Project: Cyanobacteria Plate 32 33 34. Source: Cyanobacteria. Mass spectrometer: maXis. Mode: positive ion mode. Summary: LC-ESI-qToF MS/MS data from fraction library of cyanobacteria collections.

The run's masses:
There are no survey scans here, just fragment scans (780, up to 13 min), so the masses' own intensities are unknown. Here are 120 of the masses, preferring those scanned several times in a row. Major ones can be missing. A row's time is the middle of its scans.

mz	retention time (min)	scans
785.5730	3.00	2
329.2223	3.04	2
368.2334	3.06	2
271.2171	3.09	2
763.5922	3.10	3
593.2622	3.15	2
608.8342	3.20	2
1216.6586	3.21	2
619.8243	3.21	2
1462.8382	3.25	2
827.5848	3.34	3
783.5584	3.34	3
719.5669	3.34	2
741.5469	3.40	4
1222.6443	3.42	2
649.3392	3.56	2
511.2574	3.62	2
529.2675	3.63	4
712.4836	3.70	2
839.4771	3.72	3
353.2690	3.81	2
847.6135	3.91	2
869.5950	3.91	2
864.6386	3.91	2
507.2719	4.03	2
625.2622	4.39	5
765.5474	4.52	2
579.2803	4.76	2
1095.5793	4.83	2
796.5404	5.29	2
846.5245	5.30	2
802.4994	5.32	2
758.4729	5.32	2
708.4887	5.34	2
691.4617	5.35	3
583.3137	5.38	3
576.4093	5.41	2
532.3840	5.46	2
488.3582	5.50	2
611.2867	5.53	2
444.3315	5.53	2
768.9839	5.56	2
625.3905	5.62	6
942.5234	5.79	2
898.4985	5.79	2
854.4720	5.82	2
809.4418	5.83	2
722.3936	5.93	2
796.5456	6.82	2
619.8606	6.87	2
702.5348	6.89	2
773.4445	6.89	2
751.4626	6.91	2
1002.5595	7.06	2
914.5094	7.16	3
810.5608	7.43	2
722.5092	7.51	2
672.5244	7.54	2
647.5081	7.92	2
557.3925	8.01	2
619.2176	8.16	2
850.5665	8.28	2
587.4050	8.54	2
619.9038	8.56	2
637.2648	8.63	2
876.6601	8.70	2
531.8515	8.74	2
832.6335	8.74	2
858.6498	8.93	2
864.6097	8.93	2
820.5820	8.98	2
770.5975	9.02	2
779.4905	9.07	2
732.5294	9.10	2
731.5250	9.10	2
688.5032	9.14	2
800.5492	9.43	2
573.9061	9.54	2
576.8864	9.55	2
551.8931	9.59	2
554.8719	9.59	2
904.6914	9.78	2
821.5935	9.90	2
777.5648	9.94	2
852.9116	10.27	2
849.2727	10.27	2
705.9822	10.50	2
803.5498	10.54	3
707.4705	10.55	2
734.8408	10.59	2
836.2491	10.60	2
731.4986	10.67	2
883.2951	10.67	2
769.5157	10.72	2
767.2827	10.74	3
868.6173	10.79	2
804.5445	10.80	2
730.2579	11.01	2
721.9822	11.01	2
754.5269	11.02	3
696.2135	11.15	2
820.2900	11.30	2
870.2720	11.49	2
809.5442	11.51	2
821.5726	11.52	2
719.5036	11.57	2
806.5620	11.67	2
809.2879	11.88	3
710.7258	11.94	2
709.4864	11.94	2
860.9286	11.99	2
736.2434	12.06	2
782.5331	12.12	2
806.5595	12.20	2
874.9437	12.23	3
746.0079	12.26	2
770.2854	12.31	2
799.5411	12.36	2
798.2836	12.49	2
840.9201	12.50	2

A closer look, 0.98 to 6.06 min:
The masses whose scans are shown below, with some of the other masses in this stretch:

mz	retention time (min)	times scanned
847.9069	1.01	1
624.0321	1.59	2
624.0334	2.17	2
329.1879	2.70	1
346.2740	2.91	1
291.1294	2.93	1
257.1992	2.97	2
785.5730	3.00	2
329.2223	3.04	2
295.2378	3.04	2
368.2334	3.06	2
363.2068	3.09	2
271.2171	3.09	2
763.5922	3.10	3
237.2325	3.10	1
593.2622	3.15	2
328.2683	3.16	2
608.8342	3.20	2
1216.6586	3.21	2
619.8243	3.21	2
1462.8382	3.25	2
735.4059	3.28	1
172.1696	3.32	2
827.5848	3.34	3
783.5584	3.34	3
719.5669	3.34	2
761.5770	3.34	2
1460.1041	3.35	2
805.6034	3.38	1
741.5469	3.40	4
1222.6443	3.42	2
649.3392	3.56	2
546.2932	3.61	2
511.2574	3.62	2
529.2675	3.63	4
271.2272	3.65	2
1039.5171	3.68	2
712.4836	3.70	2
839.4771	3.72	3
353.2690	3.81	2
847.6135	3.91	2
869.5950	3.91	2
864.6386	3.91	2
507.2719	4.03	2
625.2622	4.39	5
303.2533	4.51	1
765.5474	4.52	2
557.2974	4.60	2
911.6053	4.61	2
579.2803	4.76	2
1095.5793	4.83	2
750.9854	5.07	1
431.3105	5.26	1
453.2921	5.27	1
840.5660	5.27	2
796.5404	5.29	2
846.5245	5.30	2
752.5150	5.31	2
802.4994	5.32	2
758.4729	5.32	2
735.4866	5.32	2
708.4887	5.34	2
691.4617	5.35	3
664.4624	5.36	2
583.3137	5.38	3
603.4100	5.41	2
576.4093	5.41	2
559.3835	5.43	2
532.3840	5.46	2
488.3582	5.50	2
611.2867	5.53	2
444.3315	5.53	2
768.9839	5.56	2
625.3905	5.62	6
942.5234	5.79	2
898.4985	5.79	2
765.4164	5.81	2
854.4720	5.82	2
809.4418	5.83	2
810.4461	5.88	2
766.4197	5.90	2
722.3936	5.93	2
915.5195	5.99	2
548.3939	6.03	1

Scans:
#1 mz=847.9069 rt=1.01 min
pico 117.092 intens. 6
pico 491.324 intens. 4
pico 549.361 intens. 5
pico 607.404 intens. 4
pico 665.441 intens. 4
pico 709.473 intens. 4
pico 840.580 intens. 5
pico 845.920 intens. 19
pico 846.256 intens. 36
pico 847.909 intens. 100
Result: Fragments with one fitting formula: 117.092 C6H13O2+.

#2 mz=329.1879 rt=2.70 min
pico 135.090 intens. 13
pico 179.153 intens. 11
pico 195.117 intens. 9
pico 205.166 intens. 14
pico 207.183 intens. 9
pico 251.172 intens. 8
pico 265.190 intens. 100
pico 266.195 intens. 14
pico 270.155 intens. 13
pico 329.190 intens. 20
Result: Ranked ion formulas (unconfirmed): C19H25N2O3+ 0.09.

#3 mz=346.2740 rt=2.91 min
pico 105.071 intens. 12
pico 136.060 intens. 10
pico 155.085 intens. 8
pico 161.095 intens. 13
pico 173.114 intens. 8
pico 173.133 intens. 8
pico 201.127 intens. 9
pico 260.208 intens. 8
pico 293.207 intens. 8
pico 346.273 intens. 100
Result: The ion is C22H36NO2+.

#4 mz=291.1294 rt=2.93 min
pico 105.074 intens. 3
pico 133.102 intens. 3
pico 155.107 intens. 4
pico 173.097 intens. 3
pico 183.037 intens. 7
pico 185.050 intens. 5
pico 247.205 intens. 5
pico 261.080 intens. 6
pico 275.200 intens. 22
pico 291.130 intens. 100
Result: Best ion formula, uncertain: C20H20P+. The call may need more than this one scan.

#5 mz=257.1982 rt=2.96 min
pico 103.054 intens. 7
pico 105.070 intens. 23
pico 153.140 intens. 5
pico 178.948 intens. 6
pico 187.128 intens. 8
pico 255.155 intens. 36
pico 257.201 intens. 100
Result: Fragments with one fitting formula: 105.070 C8H9+.

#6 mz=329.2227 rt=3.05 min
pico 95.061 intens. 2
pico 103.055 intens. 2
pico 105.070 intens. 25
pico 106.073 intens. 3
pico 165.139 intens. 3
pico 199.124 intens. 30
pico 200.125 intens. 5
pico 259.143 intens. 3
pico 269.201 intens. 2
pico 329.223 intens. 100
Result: Fragments with one fitting formula: 165.139 C10H17N2+, 105.070 C8H9+, 103.055 C8H7+, 95.061 C5H7N2+. Ranked ion formulas (unconfirmed): C20H29N2O2+ 0.87. If right, neutral C20H28N2O2, [M+H]+.

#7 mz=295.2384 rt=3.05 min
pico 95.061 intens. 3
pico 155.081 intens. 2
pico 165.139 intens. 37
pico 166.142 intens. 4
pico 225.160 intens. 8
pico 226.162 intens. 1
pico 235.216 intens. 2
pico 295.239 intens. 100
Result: Fragments with one fitting formula: 165.139 C10H17N2+, 95.061 C5H7N2+. Ranked ion formulas (unconfirmed): C17H31N2O2+ 0.80. If right, neutral C17H30N2O2, [M+H]+.

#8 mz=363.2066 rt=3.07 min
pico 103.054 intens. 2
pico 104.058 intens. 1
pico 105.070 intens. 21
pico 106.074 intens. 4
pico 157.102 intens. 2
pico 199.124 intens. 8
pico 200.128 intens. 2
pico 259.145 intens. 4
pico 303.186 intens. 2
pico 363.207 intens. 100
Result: Likely formula C23H26N2O2 ([M+H]+, ion C23H27N2O2+).

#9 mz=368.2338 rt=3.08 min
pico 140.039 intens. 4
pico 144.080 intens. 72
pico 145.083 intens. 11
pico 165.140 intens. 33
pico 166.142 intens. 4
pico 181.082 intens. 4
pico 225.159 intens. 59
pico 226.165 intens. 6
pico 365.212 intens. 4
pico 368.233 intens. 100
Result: Likely formula C22H29N3O2 ([M+H]+, ion C22H30N3O2+). Likely class: Indoles and derivatives.

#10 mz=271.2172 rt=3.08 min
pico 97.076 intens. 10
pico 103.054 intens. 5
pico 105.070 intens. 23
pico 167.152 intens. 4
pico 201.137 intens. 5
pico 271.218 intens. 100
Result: The ion is C18H27N2+.
Ranked candidates for C18H27N2 [M]+: 0.28 2-ethyl-1-pentyl-3-[(1R)-1-phenylethyl]imidazol-3-ium, CCCCCn1cc[n+](C(C)c2ccccc2)c1CC | 0.72 other

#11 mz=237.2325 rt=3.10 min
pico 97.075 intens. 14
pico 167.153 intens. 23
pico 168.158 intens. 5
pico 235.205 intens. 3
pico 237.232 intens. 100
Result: Best ion formula, uncertain: C15H29N2+. The call may need more than this one scan.

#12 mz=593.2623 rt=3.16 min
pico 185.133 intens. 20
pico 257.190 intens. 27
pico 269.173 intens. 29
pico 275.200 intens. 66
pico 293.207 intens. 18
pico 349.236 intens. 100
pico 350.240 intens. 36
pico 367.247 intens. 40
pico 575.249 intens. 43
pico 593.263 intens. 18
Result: Losses from the precursor: H2O to 575.249. Ranked ion formulas (unconfirmed): C31H37N4O8+ 0.09.

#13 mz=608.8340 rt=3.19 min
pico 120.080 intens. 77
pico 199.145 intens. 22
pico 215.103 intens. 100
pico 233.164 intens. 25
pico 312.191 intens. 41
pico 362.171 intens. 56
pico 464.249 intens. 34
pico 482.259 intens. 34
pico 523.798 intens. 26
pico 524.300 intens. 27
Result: Fragments with one fitting formula: 120.080 C8H10N+. Often a marker: 120.080 (phenylalanine immonium); isomers are possible.

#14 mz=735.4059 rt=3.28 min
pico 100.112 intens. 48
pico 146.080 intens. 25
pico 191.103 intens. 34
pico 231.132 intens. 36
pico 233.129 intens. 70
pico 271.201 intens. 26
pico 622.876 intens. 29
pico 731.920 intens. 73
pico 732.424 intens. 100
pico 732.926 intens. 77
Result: Fragments with one fitting formula: 146.080 C6H12NO3+, 100.112 C6H14N+.

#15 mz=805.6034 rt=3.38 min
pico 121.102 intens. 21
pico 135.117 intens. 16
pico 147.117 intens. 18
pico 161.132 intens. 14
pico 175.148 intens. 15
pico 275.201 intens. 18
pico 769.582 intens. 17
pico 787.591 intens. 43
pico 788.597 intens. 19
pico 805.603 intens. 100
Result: Losses from the precursor: H2O to 787.591, 2 H2O to 769.582. Best ion formula, uncertain: C44H85O12+.

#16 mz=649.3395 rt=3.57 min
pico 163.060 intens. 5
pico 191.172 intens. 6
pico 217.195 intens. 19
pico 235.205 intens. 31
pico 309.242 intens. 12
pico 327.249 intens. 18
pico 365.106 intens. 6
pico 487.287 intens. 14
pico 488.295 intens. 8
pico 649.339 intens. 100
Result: Losses from the precursor: C6H10O5 to 487.287.

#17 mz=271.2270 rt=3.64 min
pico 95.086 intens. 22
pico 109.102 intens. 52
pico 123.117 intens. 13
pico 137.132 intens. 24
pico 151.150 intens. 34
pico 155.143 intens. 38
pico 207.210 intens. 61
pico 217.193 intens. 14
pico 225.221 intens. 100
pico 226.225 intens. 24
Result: The ion is C16H31O3+.

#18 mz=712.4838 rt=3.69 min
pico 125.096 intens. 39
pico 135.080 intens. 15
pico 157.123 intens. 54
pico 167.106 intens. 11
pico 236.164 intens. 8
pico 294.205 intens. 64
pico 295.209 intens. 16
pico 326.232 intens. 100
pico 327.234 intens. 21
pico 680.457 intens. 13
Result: Losses from the precursor: CH4O to 680.457. Fragments with one fitting formula: 157.123 C9H17O2+.

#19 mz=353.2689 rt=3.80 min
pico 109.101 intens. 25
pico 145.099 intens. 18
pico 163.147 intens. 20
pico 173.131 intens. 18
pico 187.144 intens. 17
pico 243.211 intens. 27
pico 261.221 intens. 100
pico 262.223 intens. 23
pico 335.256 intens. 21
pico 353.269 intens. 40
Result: The ion is C21H37O4+. Likely class: Fatty Acyls.

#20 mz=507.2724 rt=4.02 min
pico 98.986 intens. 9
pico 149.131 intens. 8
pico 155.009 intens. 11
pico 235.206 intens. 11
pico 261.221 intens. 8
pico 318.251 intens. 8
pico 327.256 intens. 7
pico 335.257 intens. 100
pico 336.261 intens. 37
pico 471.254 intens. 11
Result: Likely the lipid LPG 18:3 (C24H43O9P, [M+H]+).

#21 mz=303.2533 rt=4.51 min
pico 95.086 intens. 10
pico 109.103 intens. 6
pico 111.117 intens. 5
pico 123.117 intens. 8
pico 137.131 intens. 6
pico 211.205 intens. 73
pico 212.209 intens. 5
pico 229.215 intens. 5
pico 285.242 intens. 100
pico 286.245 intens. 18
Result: C17H34O4, seen as [M+H]+: MG 14:0. Belongs to monoacylglycerol.

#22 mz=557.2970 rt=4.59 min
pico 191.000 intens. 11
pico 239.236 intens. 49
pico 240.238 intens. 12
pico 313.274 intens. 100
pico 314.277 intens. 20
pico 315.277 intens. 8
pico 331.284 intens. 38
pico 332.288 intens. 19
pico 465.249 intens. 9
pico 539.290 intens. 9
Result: Likely formula C25H48O11S ([M+H]+, ion C25H49O11S+). Likely class: Glycerolipids.

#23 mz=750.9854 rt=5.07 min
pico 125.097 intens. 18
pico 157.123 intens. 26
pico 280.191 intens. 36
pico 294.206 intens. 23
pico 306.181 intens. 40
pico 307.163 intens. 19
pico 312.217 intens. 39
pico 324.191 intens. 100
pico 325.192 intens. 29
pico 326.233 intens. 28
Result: Fragments with one fitting formula: 157.123 C9H17O2+, 125.097 C8H13O+.

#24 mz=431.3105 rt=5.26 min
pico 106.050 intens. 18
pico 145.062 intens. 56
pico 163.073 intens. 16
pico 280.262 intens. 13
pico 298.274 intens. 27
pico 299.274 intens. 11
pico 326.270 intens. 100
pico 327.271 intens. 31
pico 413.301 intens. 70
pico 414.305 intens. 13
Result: Likely formula C22H42N2O6 ([M+H]+, ion C22H43N2O6+). Likely class: Carboxylic acids and derivatives.
Ranked candidates for C22H42N2O6 [M+H]+: 0.46 N-3-hydroxy-13-methyl-hexadecanoyl glycyl-serine, CC(C)CCCCCCCCCCCC(O)CC(=O)NCC(=O)NC(CO)C(=O)O | 0.04 CCCCCCCCCCCCCCC(O)CC(=O)NCC(=O)NC(CO)C(=O)O (in silico) | 0.50 other

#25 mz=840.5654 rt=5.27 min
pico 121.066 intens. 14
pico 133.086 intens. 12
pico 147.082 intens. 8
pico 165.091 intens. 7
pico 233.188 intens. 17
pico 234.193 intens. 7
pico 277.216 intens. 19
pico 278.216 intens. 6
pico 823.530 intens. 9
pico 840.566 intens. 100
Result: The ion is C42H82NO15+.

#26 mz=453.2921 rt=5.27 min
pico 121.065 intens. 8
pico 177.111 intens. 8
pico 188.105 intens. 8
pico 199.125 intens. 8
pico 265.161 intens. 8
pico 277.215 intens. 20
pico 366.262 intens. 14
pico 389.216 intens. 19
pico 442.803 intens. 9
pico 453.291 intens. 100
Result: Elutes with scan 24, and the two masses fit one molecule, C22H42N2O6, as [M+H]+ there and [M+Na]+ here. The ion is then C22H42N2NaO6+.

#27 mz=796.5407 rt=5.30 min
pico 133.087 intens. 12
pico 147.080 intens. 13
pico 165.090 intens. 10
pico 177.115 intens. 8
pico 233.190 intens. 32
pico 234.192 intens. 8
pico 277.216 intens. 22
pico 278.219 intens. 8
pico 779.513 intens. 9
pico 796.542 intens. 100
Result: The ion is C40H78NO14+.

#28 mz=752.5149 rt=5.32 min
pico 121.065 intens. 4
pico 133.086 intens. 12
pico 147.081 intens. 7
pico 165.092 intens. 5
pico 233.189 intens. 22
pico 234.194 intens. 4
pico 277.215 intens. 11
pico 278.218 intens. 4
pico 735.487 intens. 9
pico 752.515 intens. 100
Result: Likely formula C38H70O13 ([M+NH4]+, ion C38H74NO13+).
Ranked candidates for C38H70O13 [M+NH4]+: 0.48 CC(C)(C)CC(C)(C)c1ccc(OCCOCCOCCOCCOCCOCCOCCOCCOCCOCCOCCOCCO)cc1 | 0.12 CCCCCCCCc1ccc(OCCOCCOCCOCCOCCOCCOCCOCCOCCOCCOCCOCCO)cc1 | 0.40 other

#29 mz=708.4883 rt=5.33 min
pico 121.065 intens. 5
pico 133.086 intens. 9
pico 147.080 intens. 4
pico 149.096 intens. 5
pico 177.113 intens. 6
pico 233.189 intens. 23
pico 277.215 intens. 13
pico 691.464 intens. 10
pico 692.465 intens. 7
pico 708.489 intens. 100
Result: Likely formula C36H66O12 ([M+NH4]+, ion C36H70NO12+).
Ranked candidates for C36H66O12 [M+NH4]+: 0.51 Octoxynol-11, CC(C)(C)CC(C)(C)c1ccc(OCCOCCOCCOCCOCCOCCOCCOCCOCCOCCOCCO)cc1 | 0.11 CCCCCCCCc1ccc(OCCOCCOCCOCCOCCOCCOCCOCCOCCOCCOCCO)cc1 | 0.38 other

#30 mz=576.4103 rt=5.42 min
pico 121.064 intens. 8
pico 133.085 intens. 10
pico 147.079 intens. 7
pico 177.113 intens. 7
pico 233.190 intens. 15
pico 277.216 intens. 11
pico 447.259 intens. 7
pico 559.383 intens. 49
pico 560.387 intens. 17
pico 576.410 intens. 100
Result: Losses from the precursor: NH3 to 559.383. Likely Anapoe-X-114, CC(C)(C)CC(C)(C)c1ccc(OCCOCCOCCOCCOCCOCCOCCOCCO)cc1 (C30H54O9, [M+NH4]+).
Ranked candidates for C30H54O9 [M+NH4]+: 0.73 Anapoe-X-114, CC(C)(C)CC(C)(C)c1ccc(OCCOCCOCCOCCOCCOCCOCCOCCO)cc1 | 0.04 CCCCCCCCc1ccc(OCCOCCOCCOCCOCCOCCOCCOCCO)cc1 | 0.23 other

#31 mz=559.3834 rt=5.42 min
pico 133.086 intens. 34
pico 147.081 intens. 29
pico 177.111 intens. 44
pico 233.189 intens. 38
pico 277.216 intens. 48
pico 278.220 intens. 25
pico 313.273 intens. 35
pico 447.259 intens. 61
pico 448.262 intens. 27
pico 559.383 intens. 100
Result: Comes out with scan 30, and together they fit one molecule, C30H54O9, as [M+NH4]+ there and [M+H]+ here. That would make the ion C30H55O9+.
Ranked candidates for C30H54O9 [M+H]+: 0.46 Anapoe-X-114, CC(C)(C)CC(C)(C)c1ccc(OCCOCCOCCOCCOCCOCCOCCOCCO)cc1 | 0.54 other

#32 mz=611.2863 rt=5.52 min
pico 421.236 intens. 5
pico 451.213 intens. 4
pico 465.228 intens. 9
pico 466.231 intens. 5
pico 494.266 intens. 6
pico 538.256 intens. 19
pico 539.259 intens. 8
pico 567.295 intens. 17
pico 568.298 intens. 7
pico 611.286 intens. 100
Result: Likely formula C35H38N4O6 ([M+H]+, ion C35H39N4O6+). Likely class: Tetrapyrroles and derivatives.

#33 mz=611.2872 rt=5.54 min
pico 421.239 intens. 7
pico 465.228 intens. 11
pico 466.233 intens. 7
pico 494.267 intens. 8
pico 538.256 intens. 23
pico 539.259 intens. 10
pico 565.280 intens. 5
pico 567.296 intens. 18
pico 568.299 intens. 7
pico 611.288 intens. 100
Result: Likely formula C35H38N4O6 ([M+H]+, ion C35H39N4O6+). Likely class: Tetrapyrroles and derivatives.

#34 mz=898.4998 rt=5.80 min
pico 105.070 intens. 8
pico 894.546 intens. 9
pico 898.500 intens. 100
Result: Best ion formula, uncertain: C48H69N5NaO10+. This ion alone may not settle the call.

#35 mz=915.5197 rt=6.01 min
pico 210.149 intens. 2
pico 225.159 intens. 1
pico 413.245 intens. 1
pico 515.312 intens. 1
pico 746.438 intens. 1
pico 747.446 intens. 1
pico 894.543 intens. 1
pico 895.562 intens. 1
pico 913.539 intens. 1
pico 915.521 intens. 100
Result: Likely formula C48H72N6O10 ([M+Na]+, ion C48H72N6NaO10+). Likely class: Peptidomimetics. This ion alone may not settle the call.

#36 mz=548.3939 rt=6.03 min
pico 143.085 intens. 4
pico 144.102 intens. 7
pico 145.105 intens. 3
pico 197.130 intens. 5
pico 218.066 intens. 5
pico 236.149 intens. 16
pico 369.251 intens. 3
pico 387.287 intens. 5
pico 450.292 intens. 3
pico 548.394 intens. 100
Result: [M+H]+ of LDGTS 22:5, C32H53NO6 (rule-based lipid annotation). The chain is known only by its carbons and double bonds.

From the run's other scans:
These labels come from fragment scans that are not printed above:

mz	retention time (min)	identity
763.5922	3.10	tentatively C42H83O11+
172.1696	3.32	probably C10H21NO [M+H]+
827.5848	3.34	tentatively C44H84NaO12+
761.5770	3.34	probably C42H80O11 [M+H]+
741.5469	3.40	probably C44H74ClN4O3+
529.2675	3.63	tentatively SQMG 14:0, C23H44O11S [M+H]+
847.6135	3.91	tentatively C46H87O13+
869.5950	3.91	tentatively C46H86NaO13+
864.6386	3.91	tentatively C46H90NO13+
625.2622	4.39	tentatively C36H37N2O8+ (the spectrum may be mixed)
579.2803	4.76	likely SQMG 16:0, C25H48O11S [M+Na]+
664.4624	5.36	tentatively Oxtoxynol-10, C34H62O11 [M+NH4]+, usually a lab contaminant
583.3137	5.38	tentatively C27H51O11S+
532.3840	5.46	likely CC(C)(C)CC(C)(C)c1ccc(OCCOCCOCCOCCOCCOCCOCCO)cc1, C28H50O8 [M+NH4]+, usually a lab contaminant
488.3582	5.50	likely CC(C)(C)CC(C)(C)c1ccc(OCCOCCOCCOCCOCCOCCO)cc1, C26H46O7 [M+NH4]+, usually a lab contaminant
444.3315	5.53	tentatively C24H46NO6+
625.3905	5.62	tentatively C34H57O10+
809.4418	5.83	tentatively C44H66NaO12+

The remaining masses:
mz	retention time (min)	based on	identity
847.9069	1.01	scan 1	not assigned
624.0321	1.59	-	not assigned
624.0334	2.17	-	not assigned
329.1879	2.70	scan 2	not assigned
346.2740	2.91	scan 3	probably C22H36NO2+
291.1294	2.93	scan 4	tentatively C20H20P+
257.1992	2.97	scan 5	not assigned
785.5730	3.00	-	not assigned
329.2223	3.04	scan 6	not assigned
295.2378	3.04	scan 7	not assigned
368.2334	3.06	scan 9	probably C22H29N3O2 [M+H]+
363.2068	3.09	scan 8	probably C23H26N2O2 [M+H]+
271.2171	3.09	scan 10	C18H27N2+
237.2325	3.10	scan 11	tentatively C15H29N2+
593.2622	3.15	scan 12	not assigned
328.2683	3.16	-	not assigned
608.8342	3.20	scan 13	not assigned
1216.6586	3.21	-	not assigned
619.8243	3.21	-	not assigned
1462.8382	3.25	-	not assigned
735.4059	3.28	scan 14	not assigned
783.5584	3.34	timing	probably [M+Na]+ of the molecule that gives 761.5770 (C42H80O11)
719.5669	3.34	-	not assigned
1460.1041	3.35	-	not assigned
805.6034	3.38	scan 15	tentatively C44H85O12+
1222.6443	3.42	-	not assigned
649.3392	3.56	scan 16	not assigned
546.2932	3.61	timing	probably [M+NH4]+ of the molecule that gives 529.2675 (tentatively SQMG 14:0)
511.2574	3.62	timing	probably [M+H-H2O]+ of the molecule that gives 529.2675 (tentatively SQMG 14:0)
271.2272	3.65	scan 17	C16H31O3+
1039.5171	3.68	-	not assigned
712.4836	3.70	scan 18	not assigned
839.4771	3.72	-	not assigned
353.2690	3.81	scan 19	C21H37O4+
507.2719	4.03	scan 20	likely LPG 18:3, C24H43O9P [M+H]+
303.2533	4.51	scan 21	putatively MG 14:0, C17H34O4 [M+H]+
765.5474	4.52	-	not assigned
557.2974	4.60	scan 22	probably C25H48O11S [M+H]+
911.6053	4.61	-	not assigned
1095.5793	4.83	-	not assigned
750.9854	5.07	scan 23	not assigned
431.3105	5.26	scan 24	probably C22H42N2O6 [M+H]+
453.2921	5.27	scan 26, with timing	probably [M+Na]+ of the molecule that gives 431.3105 (C22H42N2O6)
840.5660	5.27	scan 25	C42H82NO15+
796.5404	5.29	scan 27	C40H78NO14+
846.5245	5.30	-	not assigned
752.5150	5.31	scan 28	probably C38H70O13 [M+NH4]+
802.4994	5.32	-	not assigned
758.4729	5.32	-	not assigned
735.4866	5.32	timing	probably [M+H]+ of the molecule that gives 752.5150 (C38H70O13)
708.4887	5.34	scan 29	probably C36H66O12 [M+NH4]+
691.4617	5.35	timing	probably [M+H]+ of the molecule that gives 708.4887 (C36H66O12)
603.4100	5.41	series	probably an ethoxylated polymer, one of a series 44.026 Da apart in neutral mass
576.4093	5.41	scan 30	likely Anapoe-X-114, C30H54O9 [M+NH4]+, usually a lab contaminant
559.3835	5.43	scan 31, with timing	probably [M+H]+ of the molecule that gives 576.4093 (likely Anapoe-X-114), usually a lab contaminant
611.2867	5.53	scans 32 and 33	probably C35H38N4O6 [M+H]+
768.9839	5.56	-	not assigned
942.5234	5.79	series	probably an ethoxylated polymer, one of a series 44.026 Da apart in neutral mass
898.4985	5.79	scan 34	tentatively C48H69N5NaO10+
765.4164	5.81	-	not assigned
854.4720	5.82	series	probably an ethoxylated polymer, one of a series 44.026 Da apart in neutral mass
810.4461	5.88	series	probably an ethoxylated polymer, one of a series 44.026 Da apart in neutral mass
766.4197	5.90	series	probably an ethoxylated polymer, one of a series 44.026 Da apart in neutral mass
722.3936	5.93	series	probably an ethoxylated polymer, one of a series 44.026 Da apart in neutral mass
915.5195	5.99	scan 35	probably C48H72N6O10 [M+Na]+
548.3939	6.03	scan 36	LDGTS 22:5, C32H53NO6 [M+H]+

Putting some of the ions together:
- At 3.34 min, 2 masses probably come from one molecule, C42H80O11: 761.5770 [M+H]+ and 783.5584 [M+Na]+.
- At 3.63 min, 3 masses probably come from one molecule, tentatively SQMG 14:0 (C23H44O11S): 529.2675 [M+H]+, 546.2932 [M+NH4]+ and 511.2574 [M+H-H2O]+.
- At 5.26 min, 2 masses probably come from one molecule, C22H42N2O6: 431.3105 [M+H]+ and 453.2921 [M+Na]+.
- At 5.31 min, 2 masses probably come from one molecule, C38H70O13: 752.5150 [M+NH4]+ and 735.4866 [M+H]+.
- At 5.34 min, 2 masses probably come from one molecule, C36H66O12: 708.4887 [M+NH4]+ and 691.4617 [M+H]+.
- At 5.41 min, 2 masses probably come from one molecule, likely Anapoe-X-114 (C30H54O9), usually a lab contaminant: 576.4093 [M+NH4]+ and 559.3835 [M+H]+.